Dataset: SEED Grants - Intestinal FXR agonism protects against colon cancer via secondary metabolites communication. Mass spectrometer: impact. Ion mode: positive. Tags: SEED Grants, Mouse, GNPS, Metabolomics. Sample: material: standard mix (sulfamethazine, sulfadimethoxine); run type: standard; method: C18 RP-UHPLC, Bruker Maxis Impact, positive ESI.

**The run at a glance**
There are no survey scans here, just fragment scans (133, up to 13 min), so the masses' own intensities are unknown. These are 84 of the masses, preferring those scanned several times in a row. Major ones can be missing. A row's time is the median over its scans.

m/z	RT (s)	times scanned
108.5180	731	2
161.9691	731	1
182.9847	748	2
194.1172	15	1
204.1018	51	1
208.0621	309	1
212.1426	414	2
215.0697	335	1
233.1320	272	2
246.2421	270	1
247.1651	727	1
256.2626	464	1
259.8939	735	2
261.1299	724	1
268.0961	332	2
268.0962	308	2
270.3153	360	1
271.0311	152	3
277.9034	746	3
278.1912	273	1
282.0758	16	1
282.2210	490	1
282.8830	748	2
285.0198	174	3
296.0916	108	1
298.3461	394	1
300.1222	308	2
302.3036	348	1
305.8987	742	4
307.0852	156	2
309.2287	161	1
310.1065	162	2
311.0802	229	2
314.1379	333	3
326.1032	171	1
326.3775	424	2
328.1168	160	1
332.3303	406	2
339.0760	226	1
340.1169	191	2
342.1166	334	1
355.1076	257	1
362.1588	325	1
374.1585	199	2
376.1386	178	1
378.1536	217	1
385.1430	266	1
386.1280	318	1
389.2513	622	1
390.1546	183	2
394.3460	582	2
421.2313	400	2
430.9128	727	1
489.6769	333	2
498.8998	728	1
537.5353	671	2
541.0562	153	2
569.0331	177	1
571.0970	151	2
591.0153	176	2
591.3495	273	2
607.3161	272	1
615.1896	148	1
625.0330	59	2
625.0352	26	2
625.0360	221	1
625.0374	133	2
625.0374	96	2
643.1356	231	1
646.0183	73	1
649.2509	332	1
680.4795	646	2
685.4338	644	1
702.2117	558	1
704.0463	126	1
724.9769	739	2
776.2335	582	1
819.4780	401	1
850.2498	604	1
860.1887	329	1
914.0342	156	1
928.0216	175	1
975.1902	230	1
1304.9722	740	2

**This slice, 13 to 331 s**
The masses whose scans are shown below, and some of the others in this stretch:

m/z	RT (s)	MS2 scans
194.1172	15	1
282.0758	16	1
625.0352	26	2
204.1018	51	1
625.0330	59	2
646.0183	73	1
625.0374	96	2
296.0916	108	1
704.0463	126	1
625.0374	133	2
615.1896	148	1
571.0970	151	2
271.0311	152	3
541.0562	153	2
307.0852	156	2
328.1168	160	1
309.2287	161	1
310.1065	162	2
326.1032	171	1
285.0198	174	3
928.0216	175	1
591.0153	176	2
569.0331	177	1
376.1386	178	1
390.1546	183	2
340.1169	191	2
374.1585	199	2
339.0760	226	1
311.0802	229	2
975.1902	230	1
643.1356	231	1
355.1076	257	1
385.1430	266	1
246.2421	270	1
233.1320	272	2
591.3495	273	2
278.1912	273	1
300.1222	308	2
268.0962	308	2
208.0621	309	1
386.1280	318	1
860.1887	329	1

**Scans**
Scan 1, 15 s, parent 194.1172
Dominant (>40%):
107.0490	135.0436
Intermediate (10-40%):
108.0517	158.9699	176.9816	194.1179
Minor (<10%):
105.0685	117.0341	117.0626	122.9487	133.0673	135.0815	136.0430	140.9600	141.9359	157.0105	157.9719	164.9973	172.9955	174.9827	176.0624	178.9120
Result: Precursor loses C3H9N to 135.0436. The ion is C11H16NO2+. A better scan would help confirm this.

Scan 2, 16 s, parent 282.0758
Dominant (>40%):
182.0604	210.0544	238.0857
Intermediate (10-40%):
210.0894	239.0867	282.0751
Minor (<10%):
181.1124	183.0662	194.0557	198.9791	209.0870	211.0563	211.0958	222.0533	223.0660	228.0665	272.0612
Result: Precursor loses CO2 to 238.0857. Ion formula probably C16H12NO4+. A better scan would help confirm this.

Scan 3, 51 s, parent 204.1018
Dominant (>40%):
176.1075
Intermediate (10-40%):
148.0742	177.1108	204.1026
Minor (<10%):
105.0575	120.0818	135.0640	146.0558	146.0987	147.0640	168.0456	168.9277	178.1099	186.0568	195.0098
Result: Precursor loses CO to 176.1075. Ion formula probably C12H14NO2+. This ion alone may not settle the call.

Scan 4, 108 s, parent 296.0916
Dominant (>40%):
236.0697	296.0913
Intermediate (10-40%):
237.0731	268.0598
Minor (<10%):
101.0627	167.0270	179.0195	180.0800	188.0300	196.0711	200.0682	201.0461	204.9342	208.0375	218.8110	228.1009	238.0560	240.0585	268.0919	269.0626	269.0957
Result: Precursor loses C2H4 to 268.0598, C2H4O2 to 236.0697. Ion formula probably C17H14NO4+. A better scan would help confirm this.

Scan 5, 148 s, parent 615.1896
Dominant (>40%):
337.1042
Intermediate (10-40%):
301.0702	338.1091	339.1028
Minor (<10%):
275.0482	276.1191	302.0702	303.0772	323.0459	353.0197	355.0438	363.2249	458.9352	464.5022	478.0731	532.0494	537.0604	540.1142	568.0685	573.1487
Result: No formula scored well. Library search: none.

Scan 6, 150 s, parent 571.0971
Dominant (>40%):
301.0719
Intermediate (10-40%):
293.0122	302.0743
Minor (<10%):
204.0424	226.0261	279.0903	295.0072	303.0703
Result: Ranked ion formulas (unconfirmed): C29H19N2O11+ 0.13. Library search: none.

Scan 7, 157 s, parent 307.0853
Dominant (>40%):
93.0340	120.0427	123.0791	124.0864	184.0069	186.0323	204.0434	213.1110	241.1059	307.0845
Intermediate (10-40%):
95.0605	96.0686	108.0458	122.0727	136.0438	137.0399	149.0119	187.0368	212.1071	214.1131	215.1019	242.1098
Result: Assigned ions: 204.0434 C6H10N3O3S+, 186.0323 C6H8N3O2S+, 184.0069 C7H6NO3S+, 124.0864 C6H10N3+, 95.0605 C5H7N2+, 93.0340 C6H5O+. Tentatively Cc1cc(C)nc(NS(=O)(=O)c2ccc(NC=O)cc2)n1 (C13H14N4O3S, [M+H]+). Likely class: Benzene and substituted derivatives.
Ranked candidates for C13H14N4O3S [M+H]+:
Cc1cc(C)nc(NS(=O)(=O)c2ccc(NC=O)cc2)n1: 69%
other: 31%

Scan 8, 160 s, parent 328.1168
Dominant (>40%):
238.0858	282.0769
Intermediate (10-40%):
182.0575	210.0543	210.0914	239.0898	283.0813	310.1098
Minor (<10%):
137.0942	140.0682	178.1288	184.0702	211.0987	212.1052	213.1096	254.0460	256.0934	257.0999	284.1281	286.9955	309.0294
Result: Fragments: 284.1281 C17H18NO3+, 282.0769 C16H12NO4+, 238.0858 C15H12NO2+, 210.0914 C14H12NO+, 210.0543 C13H8NO2+. C18H18NO5+; most likely C18H17NO5 as [M+H]+. No structure assigned.

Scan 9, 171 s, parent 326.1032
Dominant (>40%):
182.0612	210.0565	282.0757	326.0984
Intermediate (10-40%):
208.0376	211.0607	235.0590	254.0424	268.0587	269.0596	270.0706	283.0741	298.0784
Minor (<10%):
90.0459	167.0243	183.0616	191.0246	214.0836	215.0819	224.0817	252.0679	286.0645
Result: The ion is C18H16NO5+. A better scan would help confirm this.

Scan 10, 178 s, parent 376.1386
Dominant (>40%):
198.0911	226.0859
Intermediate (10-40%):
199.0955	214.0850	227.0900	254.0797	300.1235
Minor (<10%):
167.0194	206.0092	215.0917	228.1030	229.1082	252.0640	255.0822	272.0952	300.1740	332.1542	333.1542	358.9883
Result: Precursor loses C6H10O5 to 214.0850. Peaks explained: 300.1235 C17H18NO4+, 254.0797 C15H12NO3+, 226.0859 C14H12NO2+, 215.0917 C10H15O5+, 214.0850 C13H12NO2+, 198.0911 C13H12NO+. C19H22NO7+; most likely C19H21NO7 as [M+H]+. No structure assigned.

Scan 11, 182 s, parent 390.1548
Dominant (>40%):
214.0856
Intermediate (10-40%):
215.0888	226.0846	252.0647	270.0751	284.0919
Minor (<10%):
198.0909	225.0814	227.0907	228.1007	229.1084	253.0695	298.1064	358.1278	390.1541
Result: Peaks explained: 284.0919 C16H14NO4+, 214.0856 C13H12NO2+. C20H24NO7+; most likely C20H23NO7 as [M+H]+. No structure assigned.

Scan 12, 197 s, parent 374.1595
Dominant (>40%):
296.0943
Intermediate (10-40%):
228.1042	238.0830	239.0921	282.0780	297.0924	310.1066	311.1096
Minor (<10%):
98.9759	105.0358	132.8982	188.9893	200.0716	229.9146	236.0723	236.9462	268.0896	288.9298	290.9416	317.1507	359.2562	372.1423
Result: Fragments: 310.1066 C18H16NO4+, 239.0921 C12H15O5+. Ion formula probably C20H24NO6+.

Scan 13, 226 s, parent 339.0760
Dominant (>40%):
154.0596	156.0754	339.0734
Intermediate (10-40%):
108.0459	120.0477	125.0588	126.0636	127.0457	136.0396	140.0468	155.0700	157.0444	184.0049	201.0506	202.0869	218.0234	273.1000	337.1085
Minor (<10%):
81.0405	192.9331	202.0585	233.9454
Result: Assigned ions: 201.0506 C7H9N2O5+, 136.0396 C7H6NO2+. C13H15N4O5S+; most likely C13H14N4O5S as [M+H]+. No structure assigned.

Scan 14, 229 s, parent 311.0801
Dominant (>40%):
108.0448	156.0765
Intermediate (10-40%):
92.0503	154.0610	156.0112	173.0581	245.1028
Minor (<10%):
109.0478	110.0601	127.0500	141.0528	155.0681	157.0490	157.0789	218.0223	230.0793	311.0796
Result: Assigned product ions: 156.0765 C6H10N3O2+, 156.0112 C6H6NO2S+, 108.0448 C6H6NO+. Likely Sulfadimethoxine, COc1cc(NS(=O)(=O)c2ccc(N)cc2)nc(OC)n1 (C12H14N4O4S, [M+H]+).
Ranked candidates for C12H14N4O4S [M+H]+:
Sulfadimethoxine, COc1cc(NS(=O)(=O)c2ccc(N)cc2)nc(OC)n1: 78%
sulphamoprine, COc1cc(OC)nc(NS(=O)(=O)c2ccc(N)cc2)n1: 9%
Sulfadoxine, COc1ncnc(NS(=O)(=O)c2ccc(N)cc2)c1OC: 5%
other: 8%

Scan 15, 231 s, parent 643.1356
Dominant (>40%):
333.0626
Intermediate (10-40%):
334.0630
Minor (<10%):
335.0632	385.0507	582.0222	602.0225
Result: Comes out with scan 14, and the two masses fit one molecule, C12H14N4O4S, as [M+H]+ there and [2M+Na]+ here. So this ion is probably C24H28N8NaO8S2+.

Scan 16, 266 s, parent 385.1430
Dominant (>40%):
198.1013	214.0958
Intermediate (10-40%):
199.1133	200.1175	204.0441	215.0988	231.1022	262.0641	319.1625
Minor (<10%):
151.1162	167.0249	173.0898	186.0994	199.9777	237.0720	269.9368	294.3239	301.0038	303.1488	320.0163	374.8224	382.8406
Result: Assigned ions: 231.1022 C7H15N6OS+, 200.1175 C12H14N3+. C18H21N6O2S+; most likely C18H20N6O2S as [M+H]+. No structure assigned.

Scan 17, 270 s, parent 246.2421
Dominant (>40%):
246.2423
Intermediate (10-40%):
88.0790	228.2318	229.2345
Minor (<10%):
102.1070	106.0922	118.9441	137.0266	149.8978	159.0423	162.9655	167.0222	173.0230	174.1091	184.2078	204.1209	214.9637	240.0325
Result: Precursor loses H2O to 228.2318. C14H32NO2+; most likely C14H31NO2 as [M+H]+. No structure assigned.

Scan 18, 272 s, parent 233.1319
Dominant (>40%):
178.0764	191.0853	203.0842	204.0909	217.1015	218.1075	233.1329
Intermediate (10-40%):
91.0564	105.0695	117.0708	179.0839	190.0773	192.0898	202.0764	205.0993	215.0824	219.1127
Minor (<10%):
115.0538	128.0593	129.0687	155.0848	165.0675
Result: Precursor loses C3H6 to 191.0853. Ion formula probably C18H17+. This spectrum alone may not be enough to confirm it.

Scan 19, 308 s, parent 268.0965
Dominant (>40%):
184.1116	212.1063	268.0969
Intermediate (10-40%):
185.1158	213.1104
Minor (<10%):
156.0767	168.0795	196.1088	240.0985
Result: The ion is C16H14NO3+. Likely class: Coumarins and derivatives. A better scan would help confirm this.

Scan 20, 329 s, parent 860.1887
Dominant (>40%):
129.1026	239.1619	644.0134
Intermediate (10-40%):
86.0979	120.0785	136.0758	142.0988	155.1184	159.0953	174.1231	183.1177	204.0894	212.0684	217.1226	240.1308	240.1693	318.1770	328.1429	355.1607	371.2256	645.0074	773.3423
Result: Small ions: 174.1231 C7H16N3O2+, 155.1184 C8H15N2O+, 136.0758 C8H10NO+, 129.1026 C6H13N2O+. Possible markers: 136.0758 (tyrosine immonium). No formula scored well. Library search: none.

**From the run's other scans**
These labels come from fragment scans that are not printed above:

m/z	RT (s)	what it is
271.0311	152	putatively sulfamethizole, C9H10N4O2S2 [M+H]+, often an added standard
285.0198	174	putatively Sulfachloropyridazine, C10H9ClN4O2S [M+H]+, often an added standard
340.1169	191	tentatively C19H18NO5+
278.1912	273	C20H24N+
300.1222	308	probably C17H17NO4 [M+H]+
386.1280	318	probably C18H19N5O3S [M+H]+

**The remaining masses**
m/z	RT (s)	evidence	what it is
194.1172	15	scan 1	probably C11H16NO2+
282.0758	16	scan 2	tentatively C16H12NO4+
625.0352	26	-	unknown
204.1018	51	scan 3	tentatively C12H14NO2+
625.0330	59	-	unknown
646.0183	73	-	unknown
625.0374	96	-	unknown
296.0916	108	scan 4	tentatively C17H14NO4+
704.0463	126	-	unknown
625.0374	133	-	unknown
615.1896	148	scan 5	unknown
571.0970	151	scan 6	unknown
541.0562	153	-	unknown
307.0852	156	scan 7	tentatively Cc1cc(C)nc(NS(=O)(=O)c2ccc(NC=O)cc2)n1, C13H14N4O3S [M+H]+
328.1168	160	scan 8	probably C18H17NO5 [M+H]+
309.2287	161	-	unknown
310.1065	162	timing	probably [M+H-H2O]+ of the molecule that gives 328.1168 (C18H17NO5)
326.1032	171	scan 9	probably C18H16NO5+
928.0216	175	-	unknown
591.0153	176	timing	probably [2M+Na]+ of the molecule that gives 285.0198 (putatively Sulfachloropyridazine), often an added standard
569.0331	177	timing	probably [2M+H]+ of the molecule that gives 285.0198 (putatively Sulfachloropyridazine), often an added standard
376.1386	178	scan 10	probably C19H21NO7 [M+H]+
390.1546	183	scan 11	probably C20H23NO7 [M+H]+
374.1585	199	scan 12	tentatively C20H24NO6+
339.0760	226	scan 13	probably C13H14N4O5S [M+H]+
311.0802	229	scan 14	likely Sulfadimethoxine, C12H14N4O4S [M+H]+, often an added standard
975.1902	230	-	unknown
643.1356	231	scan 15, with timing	probably [2M+Na]+ of the molecule that gives 311.0802 (likely Sulfadimethoxine), often an added standard
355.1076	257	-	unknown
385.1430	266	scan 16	probably C18H20N6O2S [M+H]+
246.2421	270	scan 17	probably C14H31NO2 [M+H]+
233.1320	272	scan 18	tentatively C18H17+
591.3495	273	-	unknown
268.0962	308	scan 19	probably C16H14NO3+
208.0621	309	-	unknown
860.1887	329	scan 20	unknown

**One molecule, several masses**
- At 160 s, 2 masses probably come from one molecule, C18H17NO5: 328.1168 [M+H]+ and 310.1065 [M+H-H2O]+.
- At 174 s, 3 masses probably come from one molecule, putatively Sulfachloropyridazine (C10H9ClN4O2S), often an added standard: 285.0198 [M+H]+, 569.0331 [2M+H]+ and 591.0153 [2M+Na]+.
- At 229 s, 2 masses probably come from one molecule, likely Sulfadimethoxine (C12H14N4O4S), often an added standard: 311.0802 [M+H]+ and 643.1356 [2M+Na]+.